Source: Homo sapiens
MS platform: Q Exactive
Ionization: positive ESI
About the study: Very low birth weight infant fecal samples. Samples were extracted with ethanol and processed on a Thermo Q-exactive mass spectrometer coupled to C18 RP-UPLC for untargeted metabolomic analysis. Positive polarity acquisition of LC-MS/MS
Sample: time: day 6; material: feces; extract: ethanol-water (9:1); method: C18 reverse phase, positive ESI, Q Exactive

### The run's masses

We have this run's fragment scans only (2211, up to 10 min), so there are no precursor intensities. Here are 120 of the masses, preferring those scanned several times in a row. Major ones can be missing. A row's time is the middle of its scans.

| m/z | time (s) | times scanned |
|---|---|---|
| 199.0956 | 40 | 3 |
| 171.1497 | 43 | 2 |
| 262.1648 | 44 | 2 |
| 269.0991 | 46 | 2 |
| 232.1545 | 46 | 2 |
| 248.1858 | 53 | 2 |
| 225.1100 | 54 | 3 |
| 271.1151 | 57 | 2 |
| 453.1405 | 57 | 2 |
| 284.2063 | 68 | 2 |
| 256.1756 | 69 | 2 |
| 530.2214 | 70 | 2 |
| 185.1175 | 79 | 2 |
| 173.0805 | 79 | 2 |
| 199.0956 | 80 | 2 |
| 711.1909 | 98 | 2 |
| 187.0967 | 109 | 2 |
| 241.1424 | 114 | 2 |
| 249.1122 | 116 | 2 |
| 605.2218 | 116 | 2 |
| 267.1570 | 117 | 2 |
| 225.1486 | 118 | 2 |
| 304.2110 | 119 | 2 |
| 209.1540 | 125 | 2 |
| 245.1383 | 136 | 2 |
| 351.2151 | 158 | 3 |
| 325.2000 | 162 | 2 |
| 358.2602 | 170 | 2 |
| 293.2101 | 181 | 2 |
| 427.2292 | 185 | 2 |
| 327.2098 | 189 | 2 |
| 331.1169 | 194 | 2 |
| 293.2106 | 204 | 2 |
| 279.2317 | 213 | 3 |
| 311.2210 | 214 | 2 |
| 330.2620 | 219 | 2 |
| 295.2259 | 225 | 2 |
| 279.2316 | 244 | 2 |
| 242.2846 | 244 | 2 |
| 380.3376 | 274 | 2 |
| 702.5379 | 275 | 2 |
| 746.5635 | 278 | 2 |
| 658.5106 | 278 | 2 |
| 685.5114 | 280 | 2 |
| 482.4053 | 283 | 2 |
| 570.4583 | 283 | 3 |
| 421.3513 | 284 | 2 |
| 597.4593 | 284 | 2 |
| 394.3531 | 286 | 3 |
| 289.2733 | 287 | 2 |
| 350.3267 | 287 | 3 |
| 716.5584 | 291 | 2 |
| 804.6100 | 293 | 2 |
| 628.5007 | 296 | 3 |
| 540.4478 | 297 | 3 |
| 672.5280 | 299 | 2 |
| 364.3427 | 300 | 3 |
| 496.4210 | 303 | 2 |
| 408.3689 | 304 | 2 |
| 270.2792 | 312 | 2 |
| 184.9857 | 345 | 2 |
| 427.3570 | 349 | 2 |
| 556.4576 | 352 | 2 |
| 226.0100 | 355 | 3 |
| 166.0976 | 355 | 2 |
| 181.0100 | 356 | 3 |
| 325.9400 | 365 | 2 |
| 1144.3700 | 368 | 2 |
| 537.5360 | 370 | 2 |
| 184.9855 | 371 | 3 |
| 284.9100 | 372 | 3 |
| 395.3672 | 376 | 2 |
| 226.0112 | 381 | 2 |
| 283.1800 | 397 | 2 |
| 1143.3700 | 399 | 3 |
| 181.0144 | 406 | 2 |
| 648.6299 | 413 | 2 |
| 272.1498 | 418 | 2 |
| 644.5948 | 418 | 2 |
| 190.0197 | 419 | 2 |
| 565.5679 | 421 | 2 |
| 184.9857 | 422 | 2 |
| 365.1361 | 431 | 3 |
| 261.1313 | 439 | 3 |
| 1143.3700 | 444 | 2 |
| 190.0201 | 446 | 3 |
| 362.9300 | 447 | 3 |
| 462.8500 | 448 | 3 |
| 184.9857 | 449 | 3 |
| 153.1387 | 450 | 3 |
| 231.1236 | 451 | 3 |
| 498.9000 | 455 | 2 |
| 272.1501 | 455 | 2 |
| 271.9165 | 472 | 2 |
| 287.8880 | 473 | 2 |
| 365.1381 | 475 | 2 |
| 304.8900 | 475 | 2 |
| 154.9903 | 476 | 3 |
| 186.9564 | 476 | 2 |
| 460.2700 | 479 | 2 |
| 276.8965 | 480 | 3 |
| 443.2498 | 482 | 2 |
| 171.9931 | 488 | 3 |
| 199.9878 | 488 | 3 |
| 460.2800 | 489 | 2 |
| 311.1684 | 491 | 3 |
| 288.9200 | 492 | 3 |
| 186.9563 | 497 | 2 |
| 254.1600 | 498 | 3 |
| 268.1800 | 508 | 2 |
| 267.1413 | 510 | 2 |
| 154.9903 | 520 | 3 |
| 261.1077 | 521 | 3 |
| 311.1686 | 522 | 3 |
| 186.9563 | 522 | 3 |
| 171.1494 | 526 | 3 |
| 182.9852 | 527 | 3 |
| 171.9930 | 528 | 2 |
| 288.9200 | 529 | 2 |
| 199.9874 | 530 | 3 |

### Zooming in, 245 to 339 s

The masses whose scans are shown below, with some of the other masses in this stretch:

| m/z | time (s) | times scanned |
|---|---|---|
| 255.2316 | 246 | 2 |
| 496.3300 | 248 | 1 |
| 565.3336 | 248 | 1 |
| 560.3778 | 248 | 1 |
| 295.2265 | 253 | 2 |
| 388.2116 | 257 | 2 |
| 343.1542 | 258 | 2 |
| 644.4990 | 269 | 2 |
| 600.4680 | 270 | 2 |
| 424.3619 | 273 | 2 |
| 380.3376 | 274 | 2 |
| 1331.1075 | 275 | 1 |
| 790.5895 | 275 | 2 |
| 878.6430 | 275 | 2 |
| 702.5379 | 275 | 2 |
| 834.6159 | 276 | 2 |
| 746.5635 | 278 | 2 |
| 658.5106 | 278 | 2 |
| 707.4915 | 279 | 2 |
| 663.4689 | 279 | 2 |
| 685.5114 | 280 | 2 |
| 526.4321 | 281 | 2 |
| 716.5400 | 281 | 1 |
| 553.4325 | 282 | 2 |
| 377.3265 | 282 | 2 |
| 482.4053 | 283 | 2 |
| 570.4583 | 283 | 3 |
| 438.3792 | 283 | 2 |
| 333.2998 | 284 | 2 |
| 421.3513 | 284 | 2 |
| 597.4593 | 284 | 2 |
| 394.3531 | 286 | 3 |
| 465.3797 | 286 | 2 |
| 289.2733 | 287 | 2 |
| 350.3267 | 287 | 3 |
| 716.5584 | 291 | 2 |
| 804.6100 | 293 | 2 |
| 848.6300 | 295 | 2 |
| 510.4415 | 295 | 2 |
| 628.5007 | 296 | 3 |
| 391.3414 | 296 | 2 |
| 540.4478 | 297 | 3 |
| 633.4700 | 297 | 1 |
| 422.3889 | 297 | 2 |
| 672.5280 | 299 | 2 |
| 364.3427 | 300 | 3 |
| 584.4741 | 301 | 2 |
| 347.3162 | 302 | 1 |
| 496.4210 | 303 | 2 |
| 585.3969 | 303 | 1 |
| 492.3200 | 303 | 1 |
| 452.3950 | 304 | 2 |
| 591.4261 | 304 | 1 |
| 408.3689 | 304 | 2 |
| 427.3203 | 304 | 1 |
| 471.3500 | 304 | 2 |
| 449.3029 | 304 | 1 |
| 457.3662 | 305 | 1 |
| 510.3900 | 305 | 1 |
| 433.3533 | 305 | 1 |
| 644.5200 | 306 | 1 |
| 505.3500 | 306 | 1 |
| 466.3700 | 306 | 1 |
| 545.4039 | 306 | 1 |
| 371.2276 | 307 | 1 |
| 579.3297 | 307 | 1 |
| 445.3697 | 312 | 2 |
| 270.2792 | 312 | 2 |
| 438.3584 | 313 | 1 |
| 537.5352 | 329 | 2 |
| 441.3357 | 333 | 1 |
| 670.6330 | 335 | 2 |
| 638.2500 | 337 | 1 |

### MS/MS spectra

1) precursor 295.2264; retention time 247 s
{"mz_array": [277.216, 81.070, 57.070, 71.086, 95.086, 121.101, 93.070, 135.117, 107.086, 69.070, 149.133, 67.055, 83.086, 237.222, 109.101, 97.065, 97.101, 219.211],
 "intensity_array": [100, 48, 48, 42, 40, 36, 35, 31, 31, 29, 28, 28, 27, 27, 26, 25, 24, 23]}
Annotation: Assigned product ions: 277.216 C18H29O2+, 81.070 C6H9+. The ion is C18H31O3+.

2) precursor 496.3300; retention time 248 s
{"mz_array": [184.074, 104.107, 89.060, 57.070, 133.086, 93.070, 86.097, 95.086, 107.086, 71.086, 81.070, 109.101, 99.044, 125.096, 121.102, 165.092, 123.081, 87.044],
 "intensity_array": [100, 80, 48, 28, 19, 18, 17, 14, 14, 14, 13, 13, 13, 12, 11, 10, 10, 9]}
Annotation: Small ions: 104.107 C5H14NO+, 93.070 C7H9+, 89.060 C4H9O2+, 86.097 C5H12N+, 57.070 C4H9+. Possible markers: 104.107 (choline), 89.060 (polyethylene glycol unit). Candidate ion formulas, none certain: C24H50NO7S+ 0.15. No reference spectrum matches.

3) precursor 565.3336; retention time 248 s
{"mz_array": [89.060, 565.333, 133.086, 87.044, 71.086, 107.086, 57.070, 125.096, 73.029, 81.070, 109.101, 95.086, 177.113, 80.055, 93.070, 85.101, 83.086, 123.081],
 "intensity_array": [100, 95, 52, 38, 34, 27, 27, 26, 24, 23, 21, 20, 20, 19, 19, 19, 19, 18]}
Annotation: C29H50NaO9+; most likely C29H50O9 as [M+Na]+. No structure assigned. This ion alone may not settle the call.

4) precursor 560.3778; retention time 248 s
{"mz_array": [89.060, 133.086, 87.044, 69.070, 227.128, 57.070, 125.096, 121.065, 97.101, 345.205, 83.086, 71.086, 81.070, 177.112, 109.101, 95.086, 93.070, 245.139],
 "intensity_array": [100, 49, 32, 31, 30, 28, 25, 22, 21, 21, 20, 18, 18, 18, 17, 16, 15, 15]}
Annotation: Elutes with scan 3, and the two masses fit one molecule, C29H50O9, as [M+Na]+ there and [M+NH4]+ here. That would make the ion C29H54NO9+.

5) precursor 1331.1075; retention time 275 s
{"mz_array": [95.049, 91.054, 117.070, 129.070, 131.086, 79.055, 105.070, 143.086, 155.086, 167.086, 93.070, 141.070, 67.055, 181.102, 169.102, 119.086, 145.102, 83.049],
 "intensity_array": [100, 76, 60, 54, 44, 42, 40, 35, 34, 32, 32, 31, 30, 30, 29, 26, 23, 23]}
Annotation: Small ions: 131.086 C10H11+, 129.070 C10H9+, 117.070 C9H9+, 91.054 C7H7+, 79.055 C6H7+. Possible markers: 91.054 (benzyl or tropylium). No confident formula. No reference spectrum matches.

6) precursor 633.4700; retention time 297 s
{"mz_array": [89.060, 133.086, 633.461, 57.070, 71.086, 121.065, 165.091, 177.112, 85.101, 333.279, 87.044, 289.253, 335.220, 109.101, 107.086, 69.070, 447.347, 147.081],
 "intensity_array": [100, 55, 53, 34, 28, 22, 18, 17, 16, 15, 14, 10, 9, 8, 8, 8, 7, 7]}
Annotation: Assigned product ions: 71.086 C5H11+, 57.070 C4H9+. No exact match. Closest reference: Nonoxynol-9, CCCCCCCCCc1ccc(OCCOCCOCCOCCOCCOCCOCCOCCOCCO)cc1 ([M+NH4]+ 634.4525), shifted by -0.9840 (+HN -O). Formula C33H61NO9, [M+NH4]+. Treat the relationship as a lead only.

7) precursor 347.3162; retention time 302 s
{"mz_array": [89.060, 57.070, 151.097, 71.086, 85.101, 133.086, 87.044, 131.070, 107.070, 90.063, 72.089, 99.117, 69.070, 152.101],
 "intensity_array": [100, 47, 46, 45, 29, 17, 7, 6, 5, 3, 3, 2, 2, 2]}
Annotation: Fragments: 151.097 C6H15O4+, 85.101 C6H13+, 71.086 C5H11+, 57.070 C4H9+. Likely 2-[2-(2-tetradecoxyethoxy)ethoxy]ethanol, CCCCCCCCCCCCCCOCCOCCOCCO or a close isomer (C20H42O4, [M+H]+).

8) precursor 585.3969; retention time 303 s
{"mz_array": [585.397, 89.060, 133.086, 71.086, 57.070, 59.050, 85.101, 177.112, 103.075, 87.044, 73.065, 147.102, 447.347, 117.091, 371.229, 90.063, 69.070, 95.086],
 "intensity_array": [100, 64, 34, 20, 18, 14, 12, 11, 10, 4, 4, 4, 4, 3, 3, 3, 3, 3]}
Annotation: Best ion formula, uncertain: C30H58NaO9+. This spectrum alone may not be enough to confirm it.
Structure candidates for C30H58O9 [M+Na]+, most likely first: CCCCCCCCCCCCCCCCCC(=O)OCCOCCOCCOCCOCCOCC(=O)O: 41% | other: 59%

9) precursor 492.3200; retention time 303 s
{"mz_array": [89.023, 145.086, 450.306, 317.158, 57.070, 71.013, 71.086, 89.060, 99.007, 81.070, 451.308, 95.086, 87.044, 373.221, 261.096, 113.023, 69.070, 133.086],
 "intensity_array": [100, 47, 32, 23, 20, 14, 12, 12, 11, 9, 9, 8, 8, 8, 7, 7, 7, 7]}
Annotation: Best ion formula, uncertain: C24H46NO9+. This scan alone may not settle the call.

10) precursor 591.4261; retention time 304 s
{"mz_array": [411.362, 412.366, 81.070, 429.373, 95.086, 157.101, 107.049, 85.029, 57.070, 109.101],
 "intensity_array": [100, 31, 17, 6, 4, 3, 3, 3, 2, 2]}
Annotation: Precursor loses C6H12O6 to 411.362. Fragments: 429.373 C29H49O2+, 411.362 C29H47O+, 81.070 C6H9+. Tentatively CCC(CCC(C)C1CCC2C3C(=O)C=C4CC(OC5OC(CO)C(O)C(O)C5O)CCC4(C)C3CCC12C)C(C)C or a related isomer (C35H58O7, [M+H]+).

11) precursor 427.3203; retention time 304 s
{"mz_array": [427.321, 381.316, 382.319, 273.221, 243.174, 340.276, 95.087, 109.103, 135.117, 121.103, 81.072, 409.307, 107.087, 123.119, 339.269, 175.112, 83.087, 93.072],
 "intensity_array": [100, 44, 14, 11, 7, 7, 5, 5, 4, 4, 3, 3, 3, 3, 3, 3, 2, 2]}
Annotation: Precursor loses CH2O2 to 381.316. The ion is C28H43O3+. This scan alone may not settle the call.

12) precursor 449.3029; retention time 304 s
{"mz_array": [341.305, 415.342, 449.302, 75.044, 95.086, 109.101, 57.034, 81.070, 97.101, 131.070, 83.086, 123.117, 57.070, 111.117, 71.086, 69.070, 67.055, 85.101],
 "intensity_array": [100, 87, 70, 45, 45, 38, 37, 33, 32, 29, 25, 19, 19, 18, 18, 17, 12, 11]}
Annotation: Assigned ions: 95.086 C7H11+, 75.044 C3H7O2+. C28H42NaO3+; most likely C28H42O3 as [M+Na]+. No structure assigned.

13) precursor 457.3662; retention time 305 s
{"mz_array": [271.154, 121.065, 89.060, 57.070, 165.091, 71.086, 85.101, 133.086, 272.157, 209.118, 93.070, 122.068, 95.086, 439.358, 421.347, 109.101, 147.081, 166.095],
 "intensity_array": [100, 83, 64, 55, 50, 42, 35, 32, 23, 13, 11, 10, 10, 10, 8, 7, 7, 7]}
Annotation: Precursor loses H2O to 439.358. Best ion formula, uncertain: C30H49O3+. This scan alone may not settle the call.

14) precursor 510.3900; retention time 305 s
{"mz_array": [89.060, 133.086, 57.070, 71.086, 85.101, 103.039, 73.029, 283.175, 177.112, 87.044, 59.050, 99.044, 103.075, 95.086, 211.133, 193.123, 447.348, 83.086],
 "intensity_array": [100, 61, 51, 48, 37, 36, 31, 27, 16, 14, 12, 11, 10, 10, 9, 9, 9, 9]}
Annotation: Small ions: 103.039 C4H7O3+, 89.060 C4H9O2+, 85.101 C6H13+, 71.086 C5H11+, 57.070 C4H9+. Possible markers: 89.060 (polyethylene glycol unit). Candidate ion formulas, none certain: C26H57NO6P+ 0.16. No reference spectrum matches.

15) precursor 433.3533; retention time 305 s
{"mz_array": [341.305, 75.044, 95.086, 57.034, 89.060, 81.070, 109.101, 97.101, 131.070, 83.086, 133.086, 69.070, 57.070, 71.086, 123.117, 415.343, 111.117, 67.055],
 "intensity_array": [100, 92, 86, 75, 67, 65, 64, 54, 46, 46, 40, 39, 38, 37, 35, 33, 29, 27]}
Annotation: Precursor loses H2O to 415.343. Fragment formulas: 341.305 C21H41O3+, 75.044 C3H7O2+. Tentatively 3-(2,3-Dihydroxypropoxy)-2-hydroxypropyl stearate, CCCCCCCCCCCCCCCCCC(=O)OCC(O)COCC(O)CO or a related isomer (C24H48O6, [M+H]+).

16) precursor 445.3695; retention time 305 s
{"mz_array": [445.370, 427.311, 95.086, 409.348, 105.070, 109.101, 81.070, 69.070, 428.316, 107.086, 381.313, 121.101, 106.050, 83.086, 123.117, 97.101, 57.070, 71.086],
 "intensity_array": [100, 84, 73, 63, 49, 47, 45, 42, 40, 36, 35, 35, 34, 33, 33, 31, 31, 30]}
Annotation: Precursor loses 2 H2O to 409.348. The ion is C29H49O3+. This scan alone may not settle the call.

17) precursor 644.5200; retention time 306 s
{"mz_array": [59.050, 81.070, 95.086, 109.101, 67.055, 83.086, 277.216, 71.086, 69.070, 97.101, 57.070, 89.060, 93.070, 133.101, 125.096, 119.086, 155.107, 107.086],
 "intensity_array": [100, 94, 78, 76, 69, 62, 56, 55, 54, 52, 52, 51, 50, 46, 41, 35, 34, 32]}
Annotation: Small ions: 109.101 C8H13+, 95.086 C7H11+, 81.070 C6H9+, 67.055 C5H7+, 59.050 C3H7O+. No confident formula. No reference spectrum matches.

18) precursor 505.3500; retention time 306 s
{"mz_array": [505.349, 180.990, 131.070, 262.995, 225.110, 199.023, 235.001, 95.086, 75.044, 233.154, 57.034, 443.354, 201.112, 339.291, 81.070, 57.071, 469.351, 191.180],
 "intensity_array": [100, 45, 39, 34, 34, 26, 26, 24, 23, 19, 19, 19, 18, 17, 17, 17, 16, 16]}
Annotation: C28H50NaO6+; most likely C28H50O6 as [M+Na]+. No structure assigned. This scan alone may not settle the call.

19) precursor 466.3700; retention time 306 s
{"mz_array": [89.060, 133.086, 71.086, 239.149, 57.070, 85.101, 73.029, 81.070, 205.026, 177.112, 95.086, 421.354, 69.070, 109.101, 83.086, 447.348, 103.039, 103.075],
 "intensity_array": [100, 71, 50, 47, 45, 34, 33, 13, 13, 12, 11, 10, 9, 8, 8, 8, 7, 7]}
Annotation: Small ions: 89.060 C4H9O2+, 85.101 C6H13+, 73.029 C3H5O2+, 71.086 C5H11+, 57.070 C4H9+. Possible markers: 89.060 (polyethylene glycol unit). No confident formula. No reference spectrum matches.

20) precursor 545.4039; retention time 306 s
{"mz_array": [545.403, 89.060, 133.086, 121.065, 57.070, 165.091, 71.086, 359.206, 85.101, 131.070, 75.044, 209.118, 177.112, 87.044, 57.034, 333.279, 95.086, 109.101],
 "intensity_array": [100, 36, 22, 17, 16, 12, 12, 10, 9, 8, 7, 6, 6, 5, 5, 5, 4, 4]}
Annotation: C28H58NaO8+; most likely C28H58O8 as [M+Na]+. No structure assigned. This ion alone may not settle the call.

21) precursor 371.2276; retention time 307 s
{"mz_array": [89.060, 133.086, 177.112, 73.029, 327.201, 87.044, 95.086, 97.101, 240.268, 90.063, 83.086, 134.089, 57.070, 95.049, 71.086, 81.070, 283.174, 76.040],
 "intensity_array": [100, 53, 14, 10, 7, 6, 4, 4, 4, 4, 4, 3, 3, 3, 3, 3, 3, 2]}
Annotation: Fragments: 177.112 C8H17O4+, 133.086 C6H13O3+, 89.060 C4H9O2+. Likely Octaethylene glycol, OCCOCCOCCOCCOCCOCCOCCOCCO (C16H34O9, [M+H]+).
Structure candidates for C16H34O9 [M+H]+, most likely first: Octaethylene glycol, OCCOCCOCCOCCOCCOCCOCCOCCO: 89% | other: 11%

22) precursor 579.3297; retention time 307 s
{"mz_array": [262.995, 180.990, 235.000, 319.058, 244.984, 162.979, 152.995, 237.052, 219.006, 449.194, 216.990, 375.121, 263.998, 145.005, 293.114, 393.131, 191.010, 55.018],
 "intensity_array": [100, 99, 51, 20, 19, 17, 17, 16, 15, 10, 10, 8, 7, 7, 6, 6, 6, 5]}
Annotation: Fragment formulas: 262.995 C8H8O8P+, 244.984 C8H6O7P+, 235.000 C7H8O7P+, 180.990 C4H6O6P+. Best ion formula, uncertain: C28H52O10P+.

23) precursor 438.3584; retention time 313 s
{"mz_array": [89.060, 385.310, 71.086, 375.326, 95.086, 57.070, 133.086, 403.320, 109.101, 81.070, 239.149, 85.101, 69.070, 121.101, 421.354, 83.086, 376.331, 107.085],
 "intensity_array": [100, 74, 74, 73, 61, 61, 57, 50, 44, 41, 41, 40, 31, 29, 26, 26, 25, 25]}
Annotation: Assigned ions: 385.310 C26H41O2+, 375.326 C25H43O2+, 95.086 C7H11+, 71.086 C5H11+. The ion is C26H48NO4+.

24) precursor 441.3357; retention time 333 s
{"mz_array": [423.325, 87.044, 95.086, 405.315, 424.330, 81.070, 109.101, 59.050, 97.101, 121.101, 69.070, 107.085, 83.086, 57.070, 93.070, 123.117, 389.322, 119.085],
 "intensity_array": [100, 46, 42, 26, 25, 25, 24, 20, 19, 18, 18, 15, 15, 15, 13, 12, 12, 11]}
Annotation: The ion is C29H45O3+.

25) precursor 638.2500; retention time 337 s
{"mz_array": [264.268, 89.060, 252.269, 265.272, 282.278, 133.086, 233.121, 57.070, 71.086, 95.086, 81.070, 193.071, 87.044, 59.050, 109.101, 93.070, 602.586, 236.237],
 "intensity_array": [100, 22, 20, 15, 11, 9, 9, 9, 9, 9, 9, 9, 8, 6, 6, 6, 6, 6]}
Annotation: Small ions: 95.086 C7H11+, 89.060 C4H9O2+, 81.070 C6H9+, 71.086 C5H11+, 57.070 C4H9+. Possible markers: 89.060 (polyethylene glycol unit). Candidate ion formulas, none certain: C23H44NO19+ 0.35. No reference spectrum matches.

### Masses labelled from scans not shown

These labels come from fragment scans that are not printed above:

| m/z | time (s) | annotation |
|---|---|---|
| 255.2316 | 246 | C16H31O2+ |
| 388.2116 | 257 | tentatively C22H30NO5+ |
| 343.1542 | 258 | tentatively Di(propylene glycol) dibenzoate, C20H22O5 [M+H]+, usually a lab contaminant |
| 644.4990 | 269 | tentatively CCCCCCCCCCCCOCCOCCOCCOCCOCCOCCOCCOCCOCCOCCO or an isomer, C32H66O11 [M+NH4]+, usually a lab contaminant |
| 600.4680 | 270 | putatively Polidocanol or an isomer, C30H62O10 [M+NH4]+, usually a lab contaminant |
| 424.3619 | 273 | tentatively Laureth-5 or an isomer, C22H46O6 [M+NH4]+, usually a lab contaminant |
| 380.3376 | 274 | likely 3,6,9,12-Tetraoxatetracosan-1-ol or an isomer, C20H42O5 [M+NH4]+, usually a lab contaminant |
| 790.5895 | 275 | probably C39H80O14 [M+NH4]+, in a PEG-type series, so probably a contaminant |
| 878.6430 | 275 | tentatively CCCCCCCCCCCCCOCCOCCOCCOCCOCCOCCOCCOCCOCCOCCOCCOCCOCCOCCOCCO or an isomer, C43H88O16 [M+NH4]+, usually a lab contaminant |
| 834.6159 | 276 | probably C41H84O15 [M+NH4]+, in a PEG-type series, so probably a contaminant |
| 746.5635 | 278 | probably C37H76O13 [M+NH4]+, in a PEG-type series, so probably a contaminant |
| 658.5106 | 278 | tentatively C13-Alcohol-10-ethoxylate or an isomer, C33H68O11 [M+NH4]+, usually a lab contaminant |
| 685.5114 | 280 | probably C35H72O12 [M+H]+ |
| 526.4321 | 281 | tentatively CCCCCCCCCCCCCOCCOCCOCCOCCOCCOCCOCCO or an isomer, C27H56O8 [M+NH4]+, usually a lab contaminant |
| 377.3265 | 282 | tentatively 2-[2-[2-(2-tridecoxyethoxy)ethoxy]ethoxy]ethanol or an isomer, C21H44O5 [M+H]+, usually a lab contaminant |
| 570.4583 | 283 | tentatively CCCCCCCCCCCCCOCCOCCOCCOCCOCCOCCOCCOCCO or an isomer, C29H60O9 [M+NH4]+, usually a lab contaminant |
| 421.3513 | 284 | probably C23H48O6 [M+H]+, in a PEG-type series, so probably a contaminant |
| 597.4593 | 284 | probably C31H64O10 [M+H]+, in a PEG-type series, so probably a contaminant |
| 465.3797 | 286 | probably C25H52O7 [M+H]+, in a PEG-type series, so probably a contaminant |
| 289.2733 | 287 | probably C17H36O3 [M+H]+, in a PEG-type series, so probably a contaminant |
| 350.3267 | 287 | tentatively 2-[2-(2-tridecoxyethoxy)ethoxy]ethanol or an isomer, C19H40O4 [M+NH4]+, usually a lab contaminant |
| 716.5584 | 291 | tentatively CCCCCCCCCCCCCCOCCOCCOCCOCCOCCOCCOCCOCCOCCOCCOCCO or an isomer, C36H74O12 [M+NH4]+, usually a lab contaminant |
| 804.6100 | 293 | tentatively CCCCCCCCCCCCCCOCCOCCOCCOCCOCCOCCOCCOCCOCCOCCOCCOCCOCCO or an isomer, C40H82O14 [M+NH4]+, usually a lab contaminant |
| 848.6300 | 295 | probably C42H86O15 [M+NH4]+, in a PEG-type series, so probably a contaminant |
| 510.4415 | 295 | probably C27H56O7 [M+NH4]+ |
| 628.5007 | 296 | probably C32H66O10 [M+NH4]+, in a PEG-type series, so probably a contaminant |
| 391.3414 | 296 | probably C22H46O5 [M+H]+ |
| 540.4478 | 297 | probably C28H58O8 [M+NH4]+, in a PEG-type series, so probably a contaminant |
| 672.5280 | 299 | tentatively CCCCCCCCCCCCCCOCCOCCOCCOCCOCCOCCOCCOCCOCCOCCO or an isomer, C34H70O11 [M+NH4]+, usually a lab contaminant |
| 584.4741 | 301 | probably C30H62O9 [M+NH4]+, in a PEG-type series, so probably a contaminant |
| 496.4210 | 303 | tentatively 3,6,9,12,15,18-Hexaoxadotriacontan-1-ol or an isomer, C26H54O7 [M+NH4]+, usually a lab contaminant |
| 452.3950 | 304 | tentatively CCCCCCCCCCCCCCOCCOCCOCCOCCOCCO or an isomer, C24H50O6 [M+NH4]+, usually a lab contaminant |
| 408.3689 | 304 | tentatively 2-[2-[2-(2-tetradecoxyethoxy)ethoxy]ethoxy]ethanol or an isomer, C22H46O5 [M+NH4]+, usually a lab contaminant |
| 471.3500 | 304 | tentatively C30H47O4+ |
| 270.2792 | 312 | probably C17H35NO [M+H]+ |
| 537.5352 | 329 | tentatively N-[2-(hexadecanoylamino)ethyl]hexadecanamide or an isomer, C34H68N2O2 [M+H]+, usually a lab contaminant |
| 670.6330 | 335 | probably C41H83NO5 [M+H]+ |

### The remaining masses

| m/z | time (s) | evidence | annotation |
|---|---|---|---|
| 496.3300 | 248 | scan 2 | no label |
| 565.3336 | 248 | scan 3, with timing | probably [M+Na]+ of the molecule that gives 560.3778 (C29H50O9) |
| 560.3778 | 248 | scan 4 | probably C29H50O9 [M+NH4]+ |
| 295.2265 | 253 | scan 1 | C18H31O3+ |
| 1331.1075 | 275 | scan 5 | no label |
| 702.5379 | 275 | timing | probably [M+NH4]+ of the molecule that gives 685.5114 (C35H72O12) |
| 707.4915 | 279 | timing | probably [M+Na]+ of the molecule that gives 685.5114 (C35H72O12) |
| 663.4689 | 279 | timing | probably [M+Na]+ of the molecule that gives 658.5106 (tentatively C13-Alcohol-10-ethoxylate or an isomer), usually a lab contaminant |
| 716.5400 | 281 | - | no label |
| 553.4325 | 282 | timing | probably [M+H]+ of the molecule that gives 570.4583 (tentatively CCCCCCCCCCCCCOCCOCCOCCOCCOCCOCCOCCOCCO or an isomer), usually a lab contaminant |
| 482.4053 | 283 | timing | probably [M+NH4]+ of the molecule that gives 465.3797 (C25H52O7), in a PEG-type series, so probably a contaminant |
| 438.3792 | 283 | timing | probably [M+NH4]+ of the molecule that gives 421.3513 (C23H48O6), in a PEG-type series, so probably a contaminant |
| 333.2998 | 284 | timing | probably [M+H]+ of the molecule that gives 350.3267 (tentatively 2-[2-(2-tridecoxyethoxy)ethoxy]ethanol or an isomer), usually a lab contaminant |
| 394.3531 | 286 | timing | probably [M+NH4]+ of the molecule that gives 377.3265 (C21H44O5), usually a lab contaminant |
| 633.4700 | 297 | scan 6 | probably C33H61NO9 [M+NH4]+ |
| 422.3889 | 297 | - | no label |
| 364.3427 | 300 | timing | probably [M+NH4]+ of the molecule that gives 347.3162 (likely 2-[2-(2-tetradecoxyethoxy)ethoxy]ethanol or an isomer), usually a lab contaminant |
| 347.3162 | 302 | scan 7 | likely 2-[2-(2-tetradecoxyethoxy)ethoxy]ethanol or an isomer, C20H42O4 [M+H]+, usually a lab contaminant |
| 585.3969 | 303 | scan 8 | tentatively C30H58NaO9+ |
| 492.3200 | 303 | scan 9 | tentatively C24H46NO9+ |
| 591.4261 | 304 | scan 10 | tentatively CCC(CCC(C)C1CCC2C3C(=O)C=C4CC(OC5OC(CO)C(O)C(O)C5O)CCC4(C)C3CCC12C)C(C)C or an isomer, C35H58O7 [M+H]+ |
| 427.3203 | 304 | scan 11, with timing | probably [M+H]+ of the molecule that gives 449.3029 (C28H42O3) |
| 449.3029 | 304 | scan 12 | probably C28H42O3 [M+Na]+ |
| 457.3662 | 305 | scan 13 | tentatively C30H49O3+ |
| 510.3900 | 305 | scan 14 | no label |
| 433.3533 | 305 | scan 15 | tentatively 3-(2,3-Dihydroxypropoxy)-2-hydroxypropyl stearate or an isomer, C24H48O6 [M+H]+, usually a lab contaminant |
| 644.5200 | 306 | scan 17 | no label |
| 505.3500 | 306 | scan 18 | probably C28H50O6 [M+Na]+ |
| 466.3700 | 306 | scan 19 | no label |
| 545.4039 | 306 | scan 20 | probably C28H58O8 [M+Na]+ |
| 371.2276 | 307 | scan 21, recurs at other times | likely Octaethylene glycol, C16H34O9 [M+H]+, usually a lab contaminant (perhaps background, or a peak's tail) |
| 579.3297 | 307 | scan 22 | tentatively C28H52O10P+ |
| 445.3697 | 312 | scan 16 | probably C29H49O3+ |
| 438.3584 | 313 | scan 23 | C26H48NO4+ |
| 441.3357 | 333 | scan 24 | C29H45O3+ |
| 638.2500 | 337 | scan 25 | no label |

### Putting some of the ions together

- At 248 s, 2 masses probably come from one molecule, C29H50O9: 560.3778 [M+NH4]+ and 565.3336 [M+Na]+.
- At 278 s, 2 masses probably come from one molecule, tentatively C13-Alcohol-10-ethoxylate or an isomer (C33H68O11), usually a lab contaminant: 658.5106 [M+NH4]+ and 663.4689 [M+Na]+.
- At 280 s, 3 masses probably come from one molecule, C35H72O12: 685.5114 [M+H]+, 707.4915 [M+Na]+ and 702.5379 [M+NH4]+.
- At 282 s, 2 masses probably come from one molecule, tentatively 2-[2-[2-(2-tridecoxyethoxy)ethoxy]ethoxy]ethanol or an isomer (C21H44O5), usually a lab contaminant: 377.3265 [M+H]+ and 394.3531 [M+NH4]+.
- At 283 s, 2 masses probably come from one molecule, tentatively CCCCCCCCCCCCCOCCOCCOCCOCCOCCOCCOCCOCCO or an isomer (C29H60O9), usually a lab contaminant: 570.4583 [M+NH4]+ and 553.4325 [M+H]+.
- At 284 s, 2 masses probably come from one molecule, C23H48O6, in a PEG-type series, so probably a contaminant: 421.3513 [M+H]+ and 438.3792 [M+NH4]+.
- At 286 s, 2 masses probably come from one molecule, C25H52O7, in a PEG-type series, so probably a contaminant: 465.3797 [M+H]+ and 482.4053 [M+NH4]+.
- At 287 s, 2 masses probably come from one molecule, tentatively 2-[2-(2-tridecoxyethoxy)ethoxy]ethanol or an isomer (C19H40O4), usually a lab contaminant: 350.3267 [M+NH4]+ and 333.2998 [M+H]+.
- At 302 s, 2 masses probably come from one molecule, likely 2-[2-(2-tetradecoxyethoxy)ethoxy]ethanol or an isomer (C20H42O4), usually a lab contaminant: 347.3162 [M+H]+ and 364.3427 [M+NH4]+.
- At 304 s, 2 masses probably come from one molecule, C28H42O3: 449.3029 [M+Na]+ and 427.3203 [M+H]+.